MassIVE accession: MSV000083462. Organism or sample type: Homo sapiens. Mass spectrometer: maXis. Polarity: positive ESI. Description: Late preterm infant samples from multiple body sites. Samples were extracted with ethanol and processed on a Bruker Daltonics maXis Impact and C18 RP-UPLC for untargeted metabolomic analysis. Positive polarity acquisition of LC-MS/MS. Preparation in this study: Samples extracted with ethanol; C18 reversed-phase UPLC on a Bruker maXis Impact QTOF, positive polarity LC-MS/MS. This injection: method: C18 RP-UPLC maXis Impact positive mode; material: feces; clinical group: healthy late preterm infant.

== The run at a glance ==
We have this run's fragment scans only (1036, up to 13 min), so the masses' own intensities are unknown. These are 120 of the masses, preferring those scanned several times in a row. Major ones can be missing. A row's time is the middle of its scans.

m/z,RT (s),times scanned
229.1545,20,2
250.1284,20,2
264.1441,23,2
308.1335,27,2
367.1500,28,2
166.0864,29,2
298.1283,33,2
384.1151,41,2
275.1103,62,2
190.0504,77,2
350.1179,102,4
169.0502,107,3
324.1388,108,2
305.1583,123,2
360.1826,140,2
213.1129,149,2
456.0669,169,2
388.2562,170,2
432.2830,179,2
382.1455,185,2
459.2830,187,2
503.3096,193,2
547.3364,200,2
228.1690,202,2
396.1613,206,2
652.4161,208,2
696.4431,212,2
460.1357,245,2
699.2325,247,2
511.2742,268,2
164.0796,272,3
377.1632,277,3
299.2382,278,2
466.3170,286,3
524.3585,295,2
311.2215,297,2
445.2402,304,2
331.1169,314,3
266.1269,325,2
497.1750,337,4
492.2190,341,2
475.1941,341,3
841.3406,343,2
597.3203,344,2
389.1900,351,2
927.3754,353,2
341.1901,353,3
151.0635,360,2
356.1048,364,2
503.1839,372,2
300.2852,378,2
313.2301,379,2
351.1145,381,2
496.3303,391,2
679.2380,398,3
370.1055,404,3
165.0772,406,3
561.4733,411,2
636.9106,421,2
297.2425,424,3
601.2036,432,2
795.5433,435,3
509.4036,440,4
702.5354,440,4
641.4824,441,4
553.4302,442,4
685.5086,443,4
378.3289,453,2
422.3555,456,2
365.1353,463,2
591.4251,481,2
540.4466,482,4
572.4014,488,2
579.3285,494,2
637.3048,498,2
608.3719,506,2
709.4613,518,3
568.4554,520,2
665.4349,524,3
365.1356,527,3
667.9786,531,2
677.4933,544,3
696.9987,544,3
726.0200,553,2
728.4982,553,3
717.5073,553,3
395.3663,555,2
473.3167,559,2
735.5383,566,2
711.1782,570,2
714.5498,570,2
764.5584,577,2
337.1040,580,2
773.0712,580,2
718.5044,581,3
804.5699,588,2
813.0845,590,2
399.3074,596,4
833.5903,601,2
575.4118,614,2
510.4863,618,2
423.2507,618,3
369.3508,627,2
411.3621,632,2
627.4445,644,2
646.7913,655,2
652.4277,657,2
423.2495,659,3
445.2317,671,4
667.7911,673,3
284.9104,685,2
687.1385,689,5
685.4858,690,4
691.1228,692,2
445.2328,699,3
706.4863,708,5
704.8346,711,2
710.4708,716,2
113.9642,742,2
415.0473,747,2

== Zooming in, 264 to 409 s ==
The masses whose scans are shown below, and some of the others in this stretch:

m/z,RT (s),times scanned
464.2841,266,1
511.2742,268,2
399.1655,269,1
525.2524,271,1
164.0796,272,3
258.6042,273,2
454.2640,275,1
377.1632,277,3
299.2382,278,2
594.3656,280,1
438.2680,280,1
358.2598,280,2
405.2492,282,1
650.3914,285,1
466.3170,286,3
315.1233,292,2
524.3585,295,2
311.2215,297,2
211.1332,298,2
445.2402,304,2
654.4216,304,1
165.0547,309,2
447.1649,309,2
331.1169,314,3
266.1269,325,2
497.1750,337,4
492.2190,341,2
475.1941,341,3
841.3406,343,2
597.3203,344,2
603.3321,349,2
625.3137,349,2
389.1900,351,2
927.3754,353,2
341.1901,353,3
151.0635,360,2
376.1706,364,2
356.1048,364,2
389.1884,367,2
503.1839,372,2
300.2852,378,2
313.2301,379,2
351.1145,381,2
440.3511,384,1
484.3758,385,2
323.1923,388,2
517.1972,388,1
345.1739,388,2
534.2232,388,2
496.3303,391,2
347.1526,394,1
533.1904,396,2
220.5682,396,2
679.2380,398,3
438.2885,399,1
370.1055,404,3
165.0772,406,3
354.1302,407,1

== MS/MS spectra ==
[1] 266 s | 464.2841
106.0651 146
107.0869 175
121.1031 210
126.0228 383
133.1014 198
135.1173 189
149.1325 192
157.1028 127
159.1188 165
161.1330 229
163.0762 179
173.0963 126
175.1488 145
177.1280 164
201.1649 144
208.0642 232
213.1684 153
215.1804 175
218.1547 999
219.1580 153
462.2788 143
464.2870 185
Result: Ion formula probably C26H42NO4S+.
Peaks:
  106.0651 C7H8N+
  107.0869 C8H11+
  121.1031 C9H13+
  126.0228 C2H8NO3S+
  133.1014 C10H13+
  135.1173 C10H15+
  149.1325 C11H17+
  157.1028 C12H13+
  159.1188 C12H15+
  161.1330 C12H17+
  163.0762 C10H11O2+
  173.0963 C12H13O+
  175.1488 C13H19+
  177.1280 C12H17O+
  201.1649 C15H21+
  208.0642 C7H14NO4S+
  213.1684 C13H25S+
  215.1804 C16H23+
  218.1547 C14H20NO+
  464.2870 C26H42NO4S+ (precursor)

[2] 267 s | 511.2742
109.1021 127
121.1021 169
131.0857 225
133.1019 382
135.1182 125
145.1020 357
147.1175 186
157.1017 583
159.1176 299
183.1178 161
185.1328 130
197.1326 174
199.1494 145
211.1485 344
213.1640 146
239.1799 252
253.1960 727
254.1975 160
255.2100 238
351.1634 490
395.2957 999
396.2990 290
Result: C27H43O7S+; most likely C27H42O7S as [M+H]+. No structure assigned. Class: Steroids and steroid derivatives.
Peaks:
  109.1021 C8H13+
  121.1021 C9H13+
  131.0857 C10H11+
  133.1019 C10H13+
  135.1182 C10H15+
  145.1020 C11H13+
  147.1175 C11H15+
  157.1017 C12H13+
  159.1176 C12H15+
  183.1178 C14H15+
  185.1328 C14H17+
  197.1326 C15H17+
  199.1494 C15H19+
  211.1485 C16H19+
  213.1640 C16H21+
  239.1799 C18H23+
  253.1960 C19H25+
  255.2100 C19H27+
  351.1634 C19H27O4S+ (C8H16O3 lost)
  395.2957 C24H43O2S+ (C3O5 lost)

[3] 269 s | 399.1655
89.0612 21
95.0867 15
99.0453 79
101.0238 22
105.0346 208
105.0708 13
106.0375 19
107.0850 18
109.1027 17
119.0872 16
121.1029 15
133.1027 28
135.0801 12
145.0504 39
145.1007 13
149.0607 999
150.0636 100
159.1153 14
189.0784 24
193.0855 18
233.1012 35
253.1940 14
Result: C19H27O9+; most likely C19H26O9 as [M+H]+. No structure assigned. Class: Benzene and substituted derivatives.
Peaks:
  99.0453 C5H7O2+
  105.0346 C7H5O+
  149.0607 C9H9O2+
Structure candidates for C19H26O9 [M+H]+, most likely first:
  0.20 O=C(O)CCC(=O)OCCOCCOCCOCCOC(=O)c1ccccc1 (in silico)
  0.80 other

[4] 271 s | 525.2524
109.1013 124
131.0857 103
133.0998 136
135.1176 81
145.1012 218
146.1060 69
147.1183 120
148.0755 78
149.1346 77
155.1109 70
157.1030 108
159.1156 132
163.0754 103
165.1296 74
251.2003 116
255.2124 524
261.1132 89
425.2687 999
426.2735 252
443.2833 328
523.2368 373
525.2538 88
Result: Low-mass fragments fit 165.1296 C11H17O+, 149.1346 C11H17+, 135.1176 C10H15+.

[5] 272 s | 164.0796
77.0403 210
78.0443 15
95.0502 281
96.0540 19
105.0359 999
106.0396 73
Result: Ion formula probably C10H11O2+. The selected precursor is its M+1 isotope peak.

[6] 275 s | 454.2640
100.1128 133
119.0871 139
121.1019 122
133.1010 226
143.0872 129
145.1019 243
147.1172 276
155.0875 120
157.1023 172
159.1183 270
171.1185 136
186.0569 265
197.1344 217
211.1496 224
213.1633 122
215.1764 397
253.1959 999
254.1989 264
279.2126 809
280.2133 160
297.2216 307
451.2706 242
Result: C24H40NO5S+; most likely C24H39NO5S as [M+H]+. No structure assigned. Class: Steroids and steroid derivatives.
Peaks:
  100.1128 C6H14N+
  119.0871 C9H11+
  121.1019 C9H13+
  133.1010 C10H13+
  143.0872 C11H11+
  145.1019 C11H13+
  147.1172 C11H15+
  155.0875 C12H11+
  157.1023 C12H13+
  159.1183 C12H15+
  171.1185 C13H15+
  186.0569 C11H8NO2+
  197.1344 C15H17+
  211.1496 C16H19+
  213.1633 C16H21+
  253.1959 C19H25+
  297.2216 C21H29O+

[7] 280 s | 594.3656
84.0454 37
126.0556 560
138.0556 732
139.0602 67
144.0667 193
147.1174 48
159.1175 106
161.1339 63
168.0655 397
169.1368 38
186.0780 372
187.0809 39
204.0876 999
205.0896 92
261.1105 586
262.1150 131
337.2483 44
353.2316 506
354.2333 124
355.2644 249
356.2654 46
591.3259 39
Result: Tentatively CC(=O)NC1C(OC2C=C3CC(O)CCC3(C)C3CCC4(C)C(C(C)CCC(=O)O)CCC4C23)OC(CO)C(O)C1O or a related isomer (C32H51NO9, [M+H]+). Class: Steroids and steroid derivatives.
Peaks:
  126.0556 C6H8NO2+
  138.0556 C7H8NO2+
  144.0667 C6H10NO3+
  147.1174 C11H15+
  159.1175 C12H15+
  161.1339 C12H17+
  168.0655 C8H10NO3+
  186.0780 C8H12NO4+
  204.0876 C8H14NO5+
  261.1105 C15H17O4+
  353.2316 C20H33O5+
  355.2644 C24H35O2+
Structure candidates, most likely first:
  0.34 CC(=O)NC1C(OC2C=C3CC(O)CCC3(C)C3CCC4(C)C(C(C)CCC(=O)O)CCC4C23)OC(CO)C(O)C1O as [M+H]+
  0.08 CC(=O)NC1C(OC2CCC3(C)C(C2)C(O)C(O)C2C4CCC(C(C)CCC(=O)O)C4(C)CCC23)OC(CO)C(O)C1O as [M+H-H2O]+
  0.58 other

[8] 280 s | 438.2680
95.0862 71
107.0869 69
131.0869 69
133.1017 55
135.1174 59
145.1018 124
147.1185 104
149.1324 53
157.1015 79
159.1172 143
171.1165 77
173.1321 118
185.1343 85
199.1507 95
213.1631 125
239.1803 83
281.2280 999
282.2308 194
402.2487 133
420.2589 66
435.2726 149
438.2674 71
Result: C24H40NO4S+; most likely C24H39NO4S as [M+H]+. No structure assigned.
Peaks:
  95.0862 C7H11+
  107.0869 C8H11+
  131.0869 C10H11+
  133.1017 C10H13+
  135.1174 C10H15+
  145.1018 C11H13+
  147.1185 C11H15+
  149.1324 C11H17+
  157.1015 C12H13+
  159.1172 C12H15+
  171.1165 C13H15+
  173.1321 C13H17+
  185.1343 C14H17+
  213.1631 C16H21+
  239.1803 C18H23+
  402.2487 C24H36NO2S+ (2 H2O lost)
  420.2589 C24H38NO3S+ (H2O lost)
  438.2674 C24H40NO4S+ (precursor)

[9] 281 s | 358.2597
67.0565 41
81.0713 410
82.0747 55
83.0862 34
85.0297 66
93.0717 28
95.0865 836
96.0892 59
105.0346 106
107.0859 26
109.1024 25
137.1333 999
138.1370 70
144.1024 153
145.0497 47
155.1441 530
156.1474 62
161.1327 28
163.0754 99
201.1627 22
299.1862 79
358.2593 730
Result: C19H36NO5+; most likely C19H35NO5 as [M+H]+. No structure assigned.
Peaks:
  81.0713 C6H9+
  85.0297 C4H5O2+
  95.0865 C7H11+
  105.0346 C7H5O+
  137.1333 C10H17+
  144.1024 C7H14NO2+
  145.0497 C6H9O4+
  155.1441 C10H19O+
  163.0754 C10H11O2+
  299.1862 C16H27O5+ (C3H9N lost)
  358.2593 C19H36NO5+ (precursor)

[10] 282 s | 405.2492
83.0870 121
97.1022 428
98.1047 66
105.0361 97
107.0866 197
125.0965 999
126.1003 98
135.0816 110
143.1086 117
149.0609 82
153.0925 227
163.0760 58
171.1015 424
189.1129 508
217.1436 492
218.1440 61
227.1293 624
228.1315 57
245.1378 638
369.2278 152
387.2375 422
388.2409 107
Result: Ion formula probably C20H37O8+.
Peaks:
  83.0870 C6H11+
  97.1022 C7H13+
  107.0866 C8H11+
  125.0965 C8H13O+
  135.0816 C9H11O+
  143.1086 C8H15O2+
  149.0609 C9H9O2+
  153.0925 C9H13O2+
  163.0760 C10H11O2+
  171.1015 C9H15O3+
  189.1129 C9H17O4+
  217.1436 C11H21O4+ (C9H16O4 lost)
  227.1293 C12H19O4+ (C8H18O4 lost)
  245.1378 C12H21O5+ (C8H16O3 lost)
  369.2278 C20H33O6+ (2 H2O lost)
  387.2375 C20H35O7+ (H2O lost)

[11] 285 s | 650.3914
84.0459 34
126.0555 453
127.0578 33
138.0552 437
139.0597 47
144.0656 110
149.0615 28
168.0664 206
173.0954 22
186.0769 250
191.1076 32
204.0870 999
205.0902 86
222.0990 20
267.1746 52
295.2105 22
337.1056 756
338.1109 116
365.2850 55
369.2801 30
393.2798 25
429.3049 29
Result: Ion formula probably C35H56NO10+.
Peaks:
  126.0555 C6H8NO2+
  138.0552 C7H8NO2+
  144.0656 C6H10NO3+
  168.0664 C8H10NO3+
  186.0769 C8H12NO4+
  204.0870 C8H14NO5+
  267.1746 C19H23O+
  365.2850 C26H37O+

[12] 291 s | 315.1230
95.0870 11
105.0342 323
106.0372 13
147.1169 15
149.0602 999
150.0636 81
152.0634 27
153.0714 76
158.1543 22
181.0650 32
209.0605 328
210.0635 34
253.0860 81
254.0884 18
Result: [M+H]+ of C18H18O5; best candidate, uncertain: Diethylene glycol dibenzoate, O=C(OCCOCCOC(=O)c1ccccc1)c1ccccc1. Class: Benzene and substituted derivatives.
Peaks:
  105.0342 C7H5O+
  149.0602 C9H9O2+ (C9H10O3 lost)
  153.0714 C12H9+ (C6H10O5 lost)
  209.0605 C14H9O2+ (C4H10O3 lost)
  253.0860 C16H13O3+ (C2H6O2 lost)
Structure candidates for C18H18O5 [M+H]+, most likely first:
  0.52 Diethylene glycol dibenzoate, O=C(OCCOCCOC(=O)c1ccccc1)c1ccccc1
  0.08 O=C(OCCOCCO)c1ccc(C(=O)c2ccccc2)cc1 (in silico)
  0.40 other

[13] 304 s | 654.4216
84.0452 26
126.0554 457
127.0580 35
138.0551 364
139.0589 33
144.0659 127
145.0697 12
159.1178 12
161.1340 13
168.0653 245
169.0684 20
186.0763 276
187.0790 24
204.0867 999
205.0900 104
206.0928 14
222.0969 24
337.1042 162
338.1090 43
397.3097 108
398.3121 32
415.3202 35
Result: C35H60NO10+; most likely C35H59NO10 as [M+H]+. No structure assigned.
Peaks:
  126.0554 C6H8NO2+
  138.0551 C7H8NO2+
  144.0659 C6H10NO3+
  168.0653 C8H10NO3+
  186.0763 C8H12NO4+
  204.0867 C8H14NO5+
  397.3097 C27H41O2+

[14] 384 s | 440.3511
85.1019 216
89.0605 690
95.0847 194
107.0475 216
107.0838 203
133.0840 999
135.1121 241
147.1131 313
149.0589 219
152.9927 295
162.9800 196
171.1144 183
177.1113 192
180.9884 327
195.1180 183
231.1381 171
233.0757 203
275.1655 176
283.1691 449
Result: Low-mass fragments fit 135.1121 C5H15N2O2+, 89.0605 C4H9O2+, 85.1019 C6H13+.

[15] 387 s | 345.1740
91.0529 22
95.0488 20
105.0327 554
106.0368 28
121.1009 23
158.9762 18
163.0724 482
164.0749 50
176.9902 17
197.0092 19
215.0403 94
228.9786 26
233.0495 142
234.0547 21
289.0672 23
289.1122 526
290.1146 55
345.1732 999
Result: Ion formula probably C20H25O5+. The call may need more than this one scan.

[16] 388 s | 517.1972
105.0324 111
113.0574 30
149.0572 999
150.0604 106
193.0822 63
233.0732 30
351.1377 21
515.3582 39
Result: Ranked ion formulas (unconfirmed): C25H35NaO8P+, score 0.13.

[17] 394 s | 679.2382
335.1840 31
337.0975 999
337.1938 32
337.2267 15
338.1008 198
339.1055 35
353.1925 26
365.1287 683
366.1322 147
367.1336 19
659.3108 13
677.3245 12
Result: Ranked ion formulas (unconfirmed): C36H39O13+, score 0.14.

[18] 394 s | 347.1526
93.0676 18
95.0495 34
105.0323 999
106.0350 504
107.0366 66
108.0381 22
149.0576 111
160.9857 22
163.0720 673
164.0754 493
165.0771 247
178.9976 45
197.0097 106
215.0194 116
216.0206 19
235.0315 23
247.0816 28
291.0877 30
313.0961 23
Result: Ion formula probably C19H23O6+. The call may need more than this one scan. Some main peaks are unassigned, so the spectrum may be mixed.

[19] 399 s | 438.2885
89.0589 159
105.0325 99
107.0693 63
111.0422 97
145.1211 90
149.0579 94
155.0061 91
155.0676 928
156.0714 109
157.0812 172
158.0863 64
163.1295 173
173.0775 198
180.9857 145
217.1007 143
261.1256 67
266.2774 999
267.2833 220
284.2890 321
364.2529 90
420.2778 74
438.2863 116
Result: Low-mass fragments fit 107.0693 C4H11O3+, 89.0589 C4H9O2+.

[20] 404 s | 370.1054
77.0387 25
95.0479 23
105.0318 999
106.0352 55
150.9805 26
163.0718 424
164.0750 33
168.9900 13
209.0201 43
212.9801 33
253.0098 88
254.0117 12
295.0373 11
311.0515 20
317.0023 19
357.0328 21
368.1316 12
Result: Ranked ion formulas (unconfirmed): C16H18F2N3O3S+, score 0.84. Top candidate: [M+H]+ of C16H17F2N3O3S. Assuming C16H18F2N3O3S+: fragments: 253.0098 C10H6FN2O3S+, 163.0718 C6H12FN2S+.

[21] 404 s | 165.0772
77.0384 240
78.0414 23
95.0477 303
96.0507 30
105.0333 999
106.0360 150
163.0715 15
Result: Ranked ion formulas (unconfirmed): C7H9N4O+, score 0.84.

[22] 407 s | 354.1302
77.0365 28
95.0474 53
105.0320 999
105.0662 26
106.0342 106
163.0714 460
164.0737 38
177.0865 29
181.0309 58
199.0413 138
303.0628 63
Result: Ion formula probably C18H21NNaO5+. This ion alone may not settle the call.
Peaks:
  95.0474 C4H8NaO+
  105.0320 C5H6NaO+
  199.0413 C12H7O3+ (C6H14NNaO2 lost)

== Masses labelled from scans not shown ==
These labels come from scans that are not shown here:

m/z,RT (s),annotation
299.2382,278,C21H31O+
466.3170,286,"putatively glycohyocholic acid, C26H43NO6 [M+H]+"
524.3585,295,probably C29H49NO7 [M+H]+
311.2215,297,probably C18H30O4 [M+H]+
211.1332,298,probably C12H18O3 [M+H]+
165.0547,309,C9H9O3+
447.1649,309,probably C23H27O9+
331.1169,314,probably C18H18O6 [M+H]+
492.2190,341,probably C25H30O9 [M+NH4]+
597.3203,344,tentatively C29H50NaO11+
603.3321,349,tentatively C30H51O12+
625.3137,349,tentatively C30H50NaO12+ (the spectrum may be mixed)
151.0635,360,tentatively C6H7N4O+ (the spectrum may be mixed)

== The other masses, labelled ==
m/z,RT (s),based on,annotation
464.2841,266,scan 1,tentatively C26H42NO4S+
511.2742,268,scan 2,probably C27H42O7S [M+H]+
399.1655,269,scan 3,probably C19H26O9 [M+H]+
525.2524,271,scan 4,no label
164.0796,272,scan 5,perhaps an isotope peak of C10H11O2+
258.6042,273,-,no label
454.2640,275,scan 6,probably C24H39NO5S [M+H]+
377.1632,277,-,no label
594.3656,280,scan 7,"tentatively CC(=O)NC1C(OC2C=C3CC(O)CCC3(C)C3CCC4(C)C(C(C)CCC(=O)O)CCC4C23)OC(CO)C(O)C1O or an isomer, C32H51NO9 [M+H]+"
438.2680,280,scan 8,probably C24H39NO4S [M+H]+
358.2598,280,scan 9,probably C19H35NO5 [M+H]+
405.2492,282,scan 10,tentatively C20H37O8+
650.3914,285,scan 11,tentatively C35H56NO10+
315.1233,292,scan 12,"tentatively Diethylene glycol dibenzoate, C18H18O5 [M+H]+, usually a lab contaminant"
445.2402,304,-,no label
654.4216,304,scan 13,probably C35H59NO10 [M+H]+
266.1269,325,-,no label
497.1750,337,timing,probably [M+Na]+ of the molecule that gives 492.2190 (C25H30O9)
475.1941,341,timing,probably [M+H]+ of the molecule that gives 492.2190 (C25H30O9)
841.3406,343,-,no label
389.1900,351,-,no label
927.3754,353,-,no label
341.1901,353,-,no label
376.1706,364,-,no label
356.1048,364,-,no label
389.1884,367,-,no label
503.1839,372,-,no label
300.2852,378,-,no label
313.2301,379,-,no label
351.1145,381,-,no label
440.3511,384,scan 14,no label
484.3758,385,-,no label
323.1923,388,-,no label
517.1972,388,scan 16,no label
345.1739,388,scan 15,tentatively C20H25O5+
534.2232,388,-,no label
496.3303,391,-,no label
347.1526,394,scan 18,tentatively C19H23O6+ (the spectrum may be mixed)
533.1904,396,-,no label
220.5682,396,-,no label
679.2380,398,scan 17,no label
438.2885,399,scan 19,no label
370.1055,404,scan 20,no label
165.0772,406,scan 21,no label
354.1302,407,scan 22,tentatively C18H21NNaO5+

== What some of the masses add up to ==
- At 341 s, 3 masses probably come from one molecule, C25H30O9: 492.2190 [M+NH4]+, 475.1941 [M+H]+ and 497.1750 [M+Na]+.